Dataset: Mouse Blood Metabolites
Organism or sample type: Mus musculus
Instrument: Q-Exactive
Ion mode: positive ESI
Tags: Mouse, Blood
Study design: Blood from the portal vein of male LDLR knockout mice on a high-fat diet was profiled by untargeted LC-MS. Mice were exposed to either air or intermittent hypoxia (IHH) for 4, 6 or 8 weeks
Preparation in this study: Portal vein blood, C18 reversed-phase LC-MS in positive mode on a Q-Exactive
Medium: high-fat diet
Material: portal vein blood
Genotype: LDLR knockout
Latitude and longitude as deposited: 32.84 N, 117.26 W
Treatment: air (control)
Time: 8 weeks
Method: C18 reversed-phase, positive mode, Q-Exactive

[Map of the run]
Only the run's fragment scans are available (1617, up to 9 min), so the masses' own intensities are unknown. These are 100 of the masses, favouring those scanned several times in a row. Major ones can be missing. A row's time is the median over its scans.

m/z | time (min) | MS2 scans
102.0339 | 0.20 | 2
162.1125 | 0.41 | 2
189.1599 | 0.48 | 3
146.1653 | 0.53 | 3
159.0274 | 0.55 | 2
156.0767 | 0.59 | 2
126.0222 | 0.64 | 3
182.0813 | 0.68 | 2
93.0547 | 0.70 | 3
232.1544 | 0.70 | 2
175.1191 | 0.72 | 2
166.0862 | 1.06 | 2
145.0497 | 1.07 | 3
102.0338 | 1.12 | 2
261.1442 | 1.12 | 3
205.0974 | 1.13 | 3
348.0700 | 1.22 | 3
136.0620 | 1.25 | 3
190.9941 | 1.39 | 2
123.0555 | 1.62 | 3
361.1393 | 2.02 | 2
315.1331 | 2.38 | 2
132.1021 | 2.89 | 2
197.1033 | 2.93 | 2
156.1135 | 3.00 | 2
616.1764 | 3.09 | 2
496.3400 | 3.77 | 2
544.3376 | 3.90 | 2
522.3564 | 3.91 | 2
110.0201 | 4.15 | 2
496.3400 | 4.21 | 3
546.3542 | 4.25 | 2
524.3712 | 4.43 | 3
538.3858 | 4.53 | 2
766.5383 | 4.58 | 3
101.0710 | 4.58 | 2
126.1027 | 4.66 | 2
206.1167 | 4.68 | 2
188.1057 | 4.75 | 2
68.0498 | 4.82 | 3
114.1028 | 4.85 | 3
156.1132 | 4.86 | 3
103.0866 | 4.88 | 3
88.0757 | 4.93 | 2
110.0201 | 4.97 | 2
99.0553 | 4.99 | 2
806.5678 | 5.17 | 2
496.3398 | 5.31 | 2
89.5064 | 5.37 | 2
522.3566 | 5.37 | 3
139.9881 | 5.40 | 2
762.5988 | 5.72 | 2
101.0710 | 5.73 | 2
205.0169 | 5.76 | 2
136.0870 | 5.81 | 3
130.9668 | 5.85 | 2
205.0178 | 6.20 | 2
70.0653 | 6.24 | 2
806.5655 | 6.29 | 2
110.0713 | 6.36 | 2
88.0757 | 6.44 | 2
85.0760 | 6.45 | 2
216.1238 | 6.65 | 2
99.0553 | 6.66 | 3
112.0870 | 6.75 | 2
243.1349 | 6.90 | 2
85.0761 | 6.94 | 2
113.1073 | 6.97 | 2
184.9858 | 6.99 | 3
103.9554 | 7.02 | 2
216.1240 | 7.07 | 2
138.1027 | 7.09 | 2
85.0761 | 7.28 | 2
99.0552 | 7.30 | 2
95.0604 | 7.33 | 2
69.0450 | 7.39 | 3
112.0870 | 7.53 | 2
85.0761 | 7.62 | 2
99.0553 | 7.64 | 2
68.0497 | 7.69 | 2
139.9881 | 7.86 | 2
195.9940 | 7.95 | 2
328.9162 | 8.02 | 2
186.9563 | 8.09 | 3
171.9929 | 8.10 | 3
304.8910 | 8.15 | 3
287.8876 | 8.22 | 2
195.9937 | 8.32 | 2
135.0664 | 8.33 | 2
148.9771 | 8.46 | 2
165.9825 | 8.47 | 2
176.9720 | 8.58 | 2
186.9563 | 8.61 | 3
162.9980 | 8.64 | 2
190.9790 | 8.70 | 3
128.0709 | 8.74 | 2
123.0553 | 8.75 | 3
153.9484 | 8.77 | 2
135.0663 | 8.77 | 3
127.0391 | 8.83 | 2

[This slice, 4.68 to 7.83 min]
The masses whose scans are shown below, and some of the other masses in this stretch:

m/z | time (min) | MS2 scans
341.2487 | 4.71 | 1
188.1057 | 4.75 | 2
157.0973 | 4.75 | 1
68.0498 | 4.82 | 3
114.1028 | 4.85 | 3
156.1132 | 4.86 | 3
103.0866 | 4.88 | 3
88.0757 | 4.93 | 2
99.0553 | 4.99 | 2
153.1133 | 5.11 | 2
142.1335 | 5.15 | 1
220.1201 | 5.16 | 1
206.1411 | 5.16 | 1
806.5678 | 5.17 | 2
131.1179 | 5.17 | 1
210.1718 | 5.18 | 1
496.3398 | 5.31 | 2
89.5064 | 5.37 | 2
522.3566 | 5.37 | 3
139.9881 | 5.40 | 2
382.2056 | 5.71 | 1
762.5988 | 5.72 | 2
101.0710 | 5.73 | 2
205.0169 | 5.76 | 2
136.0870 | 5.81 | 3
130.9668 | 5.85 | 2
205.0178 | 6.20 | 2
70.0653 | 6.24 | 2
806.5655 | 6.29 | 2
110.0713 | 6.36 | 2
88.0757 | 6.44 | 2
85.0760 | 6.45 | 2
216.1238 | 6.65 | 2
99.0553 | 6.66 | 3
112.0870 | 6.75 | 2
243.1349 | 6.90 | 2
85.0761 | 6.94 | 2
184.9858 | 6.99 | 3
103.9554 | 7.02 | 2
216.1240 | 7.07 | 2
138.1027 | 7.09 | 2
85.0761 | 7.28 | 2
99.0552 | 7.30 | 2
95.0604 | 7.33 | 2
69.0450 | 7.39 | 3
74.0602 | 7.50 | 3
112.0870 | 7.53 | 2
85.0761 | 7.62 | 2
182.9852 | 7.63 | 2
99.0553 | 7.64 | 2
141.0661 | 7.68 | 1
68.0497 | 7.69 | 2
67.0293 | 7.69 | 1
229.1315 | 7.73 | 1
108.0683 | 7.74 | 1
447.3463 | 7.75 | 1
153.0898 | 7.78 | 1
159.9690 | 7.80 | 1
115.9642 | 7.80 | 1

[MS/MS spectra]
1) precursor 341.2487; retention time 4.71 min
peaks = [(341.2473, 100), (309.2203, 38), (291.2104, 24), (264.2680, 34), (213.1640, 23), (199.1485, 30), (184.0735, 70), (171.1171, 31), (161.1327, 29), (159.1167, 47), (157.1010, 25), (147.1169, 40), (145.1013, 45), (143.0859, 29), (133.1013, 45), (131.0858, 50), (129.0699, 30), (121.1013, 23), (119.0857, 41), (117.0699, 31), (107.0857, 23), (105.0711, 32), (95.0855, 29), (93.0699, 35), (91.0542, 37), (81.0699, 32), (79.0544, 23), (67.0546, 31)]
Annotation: Small ions: 171.1171 C13H15+, 161.1327 C12H17+, 159.1167 C12H15+, 157.1010 C12H13+, 147.1169 C11H15+, 145.1013 C11H13+, 143.0859 C11H11+, 133.1013 C10H13+, 131.0858 C10H11+, 129.0699 C10H9+, 121.1013 C9H13+, 119.0857 C9H11+, 117.0699 C9H9+, 107.0857 C8H11+, 105.0711 C8H9+, 95.0855 C7H11+, 93.0699 C7H9+, 91.0542 C7H7+, 81.0699 C6H9+, 79.0544 C6H7+, 67.0546 C5H7+. No formula scored well. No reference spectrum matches.

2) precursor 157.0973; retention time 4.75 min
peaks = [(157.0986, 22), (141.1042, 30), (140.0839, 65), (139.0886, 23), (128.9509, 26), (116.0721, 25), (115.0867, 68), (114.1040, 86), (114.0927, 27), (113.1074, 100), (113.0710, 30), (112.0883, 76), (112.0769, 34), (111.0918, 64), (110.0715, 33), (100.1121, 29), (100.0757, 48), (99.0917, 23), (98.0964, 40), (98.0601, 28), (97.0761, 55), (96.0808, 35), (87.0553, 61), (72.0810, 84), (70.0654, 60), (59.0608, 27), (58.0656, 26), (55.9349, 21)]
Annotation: C7H13N2O2+; most likely C7H12N2O2 as [M+H]+. No structure assigned.
Annotated peaks: 157.0986 = precursor; 115.0867 = C5H11N2O+ loss of C2H2O; 113.1074 = C6H13N2+ loss of CO2; 113.0710 = C5H9N2O+ loss of C2H4O; 112.0769 = C6H10NO+ loss of CH3NO; 111.0918 = C6H11N2+ loss of CH2O2; 100.0757 = C5H10NO+ loss of C2H3NO; 99.0917 = C5H11N2+ loss of C2H2O2; 98.0964 = C6H12N+ loss of CHNO2; 98.0601 = C5H8NO+ loss of C2H5NO; 97.0761 = C5H9N2+ loss of C2H4O2; 96.0808 = C6H10N+ loss of CH3NO2; 87.0553 = C3H7N2O+ loss of C4H6O; 72.0810 = C4H10N+ loss of C3H3NO2; 70.0654 = C4H8N+ loss of C3H5NO2; 59.0608 = C2H7N2+ loss of C5H6O2; 58.0656 = C3H8N+ loss of C4H5NO2

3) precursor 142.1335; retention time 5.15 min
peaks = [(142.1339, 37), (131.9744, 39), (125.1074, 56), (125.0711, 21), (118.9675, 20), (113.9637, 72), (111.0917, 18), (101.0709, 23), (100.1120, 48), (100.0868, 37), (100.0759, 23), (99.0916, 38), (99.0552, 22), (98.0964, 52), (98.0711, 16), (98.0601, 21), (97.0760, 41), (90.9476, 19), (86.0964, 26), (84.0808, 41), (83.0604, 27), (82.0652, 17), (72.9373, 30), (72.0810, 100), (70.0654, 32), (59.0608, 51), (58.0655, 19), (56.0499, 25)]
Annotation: C7H16N3+; most likely C7H15N3 as [M+H]+. No structure assigned.
Annotated peaks: 142.1339 = precursor; 125.1074 = C7H13N2+ loss of NH3; 111.0917 = C6H11N2+ loss of CH5N; 100.1120 = C6H14N+ loss of CH2N2; 100.0868 = C4H10N3+ loss of C3H6; 99.0916 = C5H11N2+ loss of C2H5N; 98.0964 = C6H12N+ loss of CH4N2; 98.0711 = C4H8N3+ loss of C3H8; 97.0760 = C5H9N2+ loss of C2H7N; 86.0964 = C5H12N+ loss of C2H4N2; 84.0808 = C5H10N+ loss of C2H6N2; 83.0604 = C4H7N2+ loss of C3H9N; 82.0652 = C5H8N+ loss of C2H8N2; 72.0810 = C4H10N+ loss of C3H6N2; 70.0654 = C4H8N+ loss of C3H8N2; 59.0608 = C2H7N2+ loss of C5H9N; 58.0655 = C3H8N+ loss of C4H8N2; 56.0499 = C3H6N+ loss of C4H10N2

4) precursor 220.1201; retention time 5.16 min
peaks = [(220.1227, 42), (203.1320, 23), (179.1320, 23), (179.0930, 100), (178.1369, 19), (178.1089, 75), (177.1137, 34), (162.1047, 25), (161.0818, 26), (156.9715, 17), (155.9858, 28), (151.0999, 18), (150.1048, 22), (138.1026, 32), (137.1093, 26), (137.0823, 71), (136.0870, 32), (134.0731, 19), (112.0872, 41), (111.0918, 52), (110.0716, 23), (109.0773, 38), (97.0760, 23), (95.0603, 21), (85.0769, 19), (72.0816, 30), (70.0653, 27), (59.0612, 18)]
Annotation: Ion formula probably C10H14N5O+.
Annotated peaks: 179.0930 = C8H11N4O+ loss of C2H3N; 178.1089 = C8H12N5+ loss of C2H2O; 161.0818 = C8H9N4+ loss of C2H5NO; 138.1026 = C7H12N3+ loss of C3H2N2O; 137.0823 = C6H9N4+ loss of C4H5NO; 136.0870 = C7H10N3+ loss of C3H4N2O; 112.0872 = C5H10N3+; 111.0918 = C6H11N2+; 110.0716 = C5H8N3+; 109.0773 = C6H9N2+; 97.0760 = C5H9N2+; 95.0603 = C5H7N2+; 85.0769 = C4H9N2+; 72.0816 = C4H10N+; 70.0653 = C4H8N+; 59.0612 = C2H7N2+

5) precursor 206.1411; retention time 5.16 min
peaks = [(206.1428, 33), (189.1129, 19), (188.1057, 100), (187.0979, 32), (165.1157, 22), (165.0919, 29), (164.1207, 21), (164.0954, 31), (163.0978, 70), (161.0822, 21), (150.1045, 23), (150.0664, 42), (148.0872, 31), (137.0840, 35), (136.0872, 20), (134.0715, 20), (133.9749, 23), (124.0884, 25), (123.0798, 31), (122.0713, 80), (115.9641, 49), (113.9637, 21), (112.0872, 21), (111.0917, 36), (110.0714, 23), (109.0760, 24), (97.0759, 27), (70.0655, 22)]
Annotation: Ion formula probably C10H16N5+.
Annotated peaks: 189.1129 = C10H13N4+ loss of NH3; 188.1057 = C10H12N4+•; 163.0978 = C8H11N4+ loss of C2H5N; 161.0822 = C8H9N4+ loss of C2H7N; 148.0872 = C8H10N3+ loss of C2H6N2; 136.0872 = C7H10N3+ loss of C3H6N2; 134.0715 = C7H8N3+ loss of C3H8N2; 123.0798 = C6H9N3+•; 122.0713 = C6H8N3+ loss of C4H8N2; 112.0872 = C5H10N3+ loss of C5H6N2; 111.0917 = C6H11N2+ loss of C4H5N3; 110.0714 = C5H8N3+ loss of C5H8N2; 109.0760 = C6H9N2+ loss of C4H7N3; 97.0759 = C5H9N2+; 70.0655 = C4H8N+

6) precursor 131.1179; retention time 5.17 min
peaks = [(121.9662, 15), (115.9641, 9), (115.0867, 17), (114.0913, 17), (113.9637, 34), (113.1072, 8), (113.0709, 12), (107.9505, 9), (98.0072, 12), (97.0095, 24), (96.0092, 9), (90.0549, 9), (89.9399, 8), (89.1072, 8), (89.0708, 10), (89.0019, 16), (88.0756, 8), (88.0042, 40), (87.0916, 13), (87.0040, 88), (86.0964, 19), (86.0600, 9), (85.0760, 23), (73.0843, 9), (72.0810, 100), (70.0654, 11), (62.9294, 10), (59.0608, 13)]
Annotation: [M+H]+ of C6H14N2O; a weak lead is N-acetylputrescine, CC(=O)NCCCCN or something close to it. Some main peaks are unassigned, so the spectrum may be mixed.

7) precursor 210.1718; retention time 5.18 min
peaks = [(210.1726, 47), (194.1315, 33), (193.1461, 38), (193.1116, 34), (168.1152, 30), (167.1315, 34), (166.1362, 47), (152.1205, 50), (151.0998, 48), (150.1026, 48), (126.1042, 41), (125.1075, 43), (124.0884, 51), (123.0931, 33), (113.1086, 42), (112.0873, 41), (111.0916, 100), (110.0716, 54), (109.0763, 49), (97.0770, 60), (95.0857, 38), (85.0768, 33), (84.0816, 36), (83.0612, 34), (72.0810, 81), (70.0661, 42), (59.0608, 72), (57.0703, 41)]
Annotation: Mass differences fit NH3 to 193.1461. Small ions: 125.1075 C7H13N2+, 111.0916 C6H11N2+, 109.0763 C6H9N2+, 97.0770 C5H9N2+, 85.0768 C4H9N2+, 83.0612 C4H7N2+, 59.0608 C2H7N2+. Candidate ion formulas, none certain: C10H20N5+, score 0.25. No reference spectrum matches.

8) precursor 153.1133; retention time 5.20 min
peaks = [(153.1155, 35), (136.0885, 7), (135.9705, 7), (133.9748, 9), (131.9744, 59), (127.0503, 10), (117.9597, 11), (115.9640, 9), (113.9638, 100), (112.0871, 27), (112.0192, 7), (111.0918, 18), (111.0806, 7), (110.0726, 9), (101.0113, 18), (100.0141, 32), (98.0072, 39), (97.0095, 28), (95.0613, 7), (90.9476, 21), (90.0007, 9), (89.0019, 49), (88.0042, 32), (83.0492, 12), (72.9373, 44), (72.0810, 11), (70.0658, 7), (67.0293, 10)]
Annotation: Ion formula probably C7H13N4+. Some main peaks are unassigned, so the spectrum may be mixed.

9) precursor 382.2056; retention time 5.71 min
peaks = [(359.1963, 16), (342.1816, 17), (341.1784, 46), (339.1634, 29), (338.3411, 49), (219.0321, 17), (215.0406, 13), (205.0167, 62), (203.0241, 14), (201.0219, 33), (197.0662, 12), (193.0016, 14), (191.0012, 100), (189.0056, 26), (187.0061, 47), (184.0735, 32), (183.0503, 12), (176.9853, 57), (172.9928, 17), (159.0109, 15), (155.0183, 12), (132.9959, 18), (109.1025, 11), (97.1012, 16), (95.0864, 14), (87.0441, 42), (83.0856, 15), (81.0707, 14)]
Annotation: Small ions: 97.1012 C7H13+, 95.0864 C7H11+, 87.0441 C4H7O2+, 83.0856 C6H11+, 81.0707 C6H9+. No formula scored well. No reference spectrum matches.

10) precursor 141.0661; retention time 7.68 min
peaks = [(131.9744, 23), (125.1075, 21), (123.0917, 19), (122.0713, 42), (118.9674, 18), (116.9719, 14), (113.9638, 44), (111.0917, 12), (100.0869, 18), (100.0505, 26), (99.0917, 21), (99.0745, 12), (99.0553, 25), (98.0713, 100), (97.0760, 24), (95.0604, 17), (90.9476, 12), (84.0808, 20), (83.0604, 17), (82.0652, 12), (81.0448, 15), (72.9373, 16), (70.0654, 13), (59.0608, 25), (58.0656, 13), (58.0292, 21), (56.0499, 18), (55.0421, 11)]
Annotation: C6H9N2O2+; most likely C6H8N2O2 as [M+H]+. No structure assigned. Some main peaks are unassigned, so the spectrum may be mixed.

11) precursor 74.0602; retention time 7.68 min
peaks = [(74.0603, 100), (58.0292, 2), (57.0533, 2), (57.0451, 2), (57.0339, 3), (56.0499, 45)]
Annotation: Ion formula probably C3H8NO+.
Annotated peaks: 74.0603 = precursor; 58.0292 = C2H4NO+ loss of CH4; 57.0339 = C3H5O+ loss of NH3; 56.0499 = C3H6N+ loss of H2O
Structure candidates for C3H7NO [M+H]+, most likely first: 2-aminoprop-2-en-1-ol, C=C(N)CO: 0.15; N-Methylacetamide, CNC(C)=O: 0.11; Propanamide, CCC(N)=O: 0.09; 3-aminoprop-2-en-1-ol, NC=CCO: 0.08; Aminoacetone, CC(=O)CN: 0.07; none of these: 0.50

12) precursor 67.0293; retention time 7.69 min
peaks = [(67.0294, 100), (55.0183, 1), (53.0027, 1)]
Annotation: Composition C3H3N2+; not identified further. Possibly formed in the source.

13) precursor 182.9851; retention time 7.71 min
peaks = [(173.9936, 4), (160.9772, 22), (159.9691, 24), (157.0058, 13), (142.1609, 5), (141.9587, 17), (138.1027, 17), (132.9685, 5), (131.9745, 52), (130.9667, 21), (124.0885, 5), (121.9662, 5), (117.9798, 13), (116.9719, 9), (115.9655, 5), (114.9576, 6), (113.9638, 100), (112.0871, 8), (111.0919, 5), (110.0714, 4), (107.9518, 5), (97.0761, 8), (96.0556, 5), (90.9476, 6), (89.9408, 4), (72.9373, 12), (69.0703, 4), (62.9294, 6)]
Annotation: Reads as inorganic or metal-containing ion.

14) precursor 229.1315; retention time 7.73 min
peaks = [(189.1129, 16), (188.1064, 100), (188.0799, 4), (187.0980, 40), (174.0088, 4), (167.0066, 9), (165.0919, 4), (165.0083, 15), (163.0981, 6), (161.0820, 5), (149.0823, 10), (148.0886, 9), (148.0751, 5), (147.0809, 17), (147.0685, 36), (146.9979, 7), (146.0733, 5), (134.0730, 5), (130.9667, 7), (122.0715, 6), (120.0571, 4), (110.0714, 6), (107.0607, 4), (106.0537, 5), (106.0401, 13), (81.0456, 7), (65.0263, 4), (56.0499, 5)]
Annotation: Small ions: 81.0456 C4H5N2+, 56.0499 C3H6N+. No formula scored well. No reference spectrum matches.

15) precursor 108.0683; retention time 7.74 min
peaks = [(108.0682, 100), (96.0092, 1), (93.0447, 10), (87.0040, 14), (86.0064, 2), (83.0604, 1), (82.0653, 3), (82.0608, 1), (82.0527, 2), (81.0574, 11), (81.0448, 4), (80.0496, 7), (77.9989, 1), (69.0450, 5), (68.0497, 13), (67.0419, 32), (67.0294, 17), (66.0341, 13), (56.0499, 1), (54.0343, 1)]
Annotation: Mass differences fit HCN to 81.0574. Small ions: 93.0447 C5H5N2+, 81.0448 C4H5N2+, 80.0496 C5H6N+, 69.0450 C3H5N2+, 68.0497 C4H6N+, 67.0294 C3H3N2+, 66.0341 C4H4N+. No formula scored well. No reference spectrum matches.

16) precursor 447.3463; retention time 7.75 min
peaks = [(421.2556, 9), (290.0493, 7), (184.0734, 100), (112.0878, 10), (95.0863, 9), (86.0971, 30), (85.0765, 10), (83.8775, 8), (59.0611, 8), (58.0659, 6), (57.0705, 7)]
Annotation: Small ions: 95.0863 C7H11+, 86.0971 C5H12N+, 85.0765 C4H9N2+, 59.0611 C2H7N2+, 58.0659 C3H8N+, 57.0705 C4H9+. No formula scored well. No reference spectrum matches.

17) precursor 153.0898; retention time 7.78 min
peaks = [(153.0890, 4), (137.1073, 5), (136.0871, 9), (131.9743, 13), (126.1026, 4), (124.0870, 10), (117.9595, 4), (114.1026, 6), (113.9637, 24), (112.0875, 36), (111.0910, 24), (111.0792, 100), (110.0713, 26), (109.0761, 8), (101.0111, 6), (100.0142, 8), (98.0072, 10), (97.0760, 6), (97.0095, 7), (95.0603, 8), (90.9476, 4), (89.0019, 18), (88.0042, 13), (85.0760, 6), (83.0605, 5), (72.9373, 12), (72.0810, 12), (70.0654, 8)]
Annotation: Mass differences fit C2H2O to 111.0792. Small ions: 109.0761 C6H9N2+, 97.0760 C5H9N2+, 95.0603 C5H7N2+, 85.0760 C4H9N2+, 83.0605 C4H7N2+, 72.0810 C4H10N+. No formula scored well. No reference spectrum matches.

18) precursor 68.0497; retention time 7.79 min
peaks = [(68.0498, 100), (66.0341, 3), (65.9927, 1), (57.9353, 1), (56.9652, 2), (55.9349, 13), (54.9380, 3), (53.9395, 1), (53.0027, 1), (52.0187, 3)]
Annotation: Composition C4H6N+; not identified further. A better scan would help confirm this.

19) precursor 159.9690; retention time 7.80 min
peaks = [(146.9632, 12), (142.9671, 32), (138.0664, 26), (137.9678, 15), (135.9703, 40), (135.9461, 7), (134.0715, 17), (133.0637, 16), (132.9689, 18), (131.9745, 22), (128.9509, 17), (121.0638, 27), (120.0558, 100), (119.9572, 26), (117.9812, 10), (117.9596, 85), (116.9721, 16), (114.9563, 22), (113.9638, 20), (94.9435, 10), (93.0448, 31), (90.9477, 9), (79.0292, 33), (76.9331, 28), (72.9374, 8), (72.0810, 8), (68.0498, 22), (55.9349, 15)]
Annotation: Reads as inorganic or metal-containing ion. A better scan would help confirm this.

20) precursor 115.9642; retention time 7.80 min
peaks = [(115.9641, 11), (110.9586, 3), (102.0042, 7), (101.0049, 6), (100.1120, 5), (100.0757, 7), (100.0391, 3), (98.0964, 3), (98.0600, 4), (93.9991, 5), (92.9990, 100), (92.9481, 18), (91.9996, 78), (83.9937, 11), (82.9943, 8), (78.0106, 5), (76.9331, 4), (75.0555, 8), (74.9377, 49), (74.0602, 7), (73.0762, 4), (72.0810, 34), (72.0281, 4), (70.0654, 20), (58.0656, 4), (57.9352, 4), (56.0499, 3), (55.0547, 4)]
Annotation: No formula scored well. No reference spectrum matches.

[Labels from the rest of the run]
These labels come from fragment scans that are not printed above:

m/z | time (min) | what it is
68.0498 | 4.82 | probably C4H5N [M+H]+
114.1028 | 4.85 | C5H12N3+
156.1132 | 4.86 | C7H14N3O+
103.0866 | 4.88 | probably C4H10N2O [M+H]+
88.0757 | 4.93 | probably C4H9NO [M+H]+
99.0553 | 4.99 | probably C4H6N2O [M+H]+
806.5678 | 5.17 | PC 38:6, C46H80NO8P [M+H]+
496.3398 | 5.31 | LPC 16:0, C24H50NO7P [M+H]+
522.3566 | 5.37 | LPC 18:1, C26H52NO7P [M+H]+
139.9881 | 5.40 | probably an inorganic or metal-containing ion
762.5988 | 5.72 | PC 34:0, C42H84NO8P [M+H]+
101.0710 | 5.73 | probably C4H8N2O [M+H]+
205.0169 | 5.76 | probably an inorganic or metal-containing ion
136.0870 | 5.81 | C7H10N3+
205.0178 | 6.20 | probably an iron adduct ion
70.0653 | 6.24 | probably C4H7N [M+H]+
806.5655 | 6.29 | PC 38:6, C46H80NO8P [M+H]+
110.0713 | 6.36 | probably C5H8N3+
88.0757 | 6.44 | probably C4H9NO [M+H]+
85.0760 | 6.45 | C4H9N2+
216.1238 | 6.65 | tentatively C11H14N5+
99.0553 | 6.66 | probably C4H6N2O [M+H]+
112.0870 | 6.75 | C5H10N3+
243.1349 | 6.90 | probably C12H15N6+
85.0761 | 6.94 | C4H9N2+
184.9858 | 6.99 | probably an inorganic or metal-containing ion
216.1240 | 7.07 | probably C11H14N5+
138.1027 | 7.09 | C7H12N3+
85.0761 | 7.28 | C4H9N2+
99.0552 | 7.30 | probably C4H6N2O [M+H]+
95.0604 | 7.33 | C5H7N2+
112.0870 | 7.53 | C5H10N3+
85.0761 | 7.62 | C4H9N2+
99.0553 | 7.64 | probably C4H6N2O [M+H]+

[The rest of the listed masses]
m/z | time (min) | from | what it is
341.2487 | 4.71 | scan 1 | unknown
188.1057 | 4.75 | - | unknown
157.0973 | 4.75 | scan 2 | probably C7H12N2O2 [M+H]+
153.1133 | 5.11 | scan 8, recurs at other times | tentatively C7H13N4+ (the spectrum may be mixed) (perhaps background, or a peak's tail)
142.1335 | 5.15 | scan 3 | probably C7H15N3 [M+H]+
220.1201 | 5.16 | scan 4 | tentatively C10H14N5O+
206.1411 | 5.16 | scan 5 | tentatively C10H16N5+
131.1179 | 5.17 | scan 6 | tentatively N-acetylputrescine or an isomer, C6H14N2O [M+H]+ (the spectrum may be mixed)
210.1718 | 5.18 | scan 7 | unknown
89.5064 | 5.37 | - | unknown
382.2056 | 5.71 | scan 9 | unknown
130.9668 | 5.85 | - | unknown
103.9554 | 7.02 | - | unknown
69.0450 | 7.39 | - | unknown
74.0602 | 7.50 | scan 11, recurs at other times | tentatively C3H8NO+ (perhaps background, or a peak's tail)
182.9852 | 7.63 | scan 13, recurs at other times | probably an inorganic or metal-containing ion (perhaps background, or a peak's tail)
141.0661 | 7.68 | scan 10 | probably C6H8N2O2 [M+H]+ (the spectrum may be mixed)
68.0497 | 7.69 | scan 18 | probably C4H6N+
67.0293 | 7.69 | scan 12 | probably C3H3N2+
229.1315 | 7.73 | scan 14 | unknown
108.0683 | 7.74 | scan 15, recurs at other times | unknown (perhaps background, or a peak's tail)
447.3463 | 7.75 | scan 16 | unknown
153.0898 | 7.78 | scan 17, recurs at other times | unknown (perhaps background, or a peak's tail)
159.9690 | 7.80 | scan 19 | probably an inorganic or metal-containing ion
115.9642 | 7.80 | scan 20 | unknown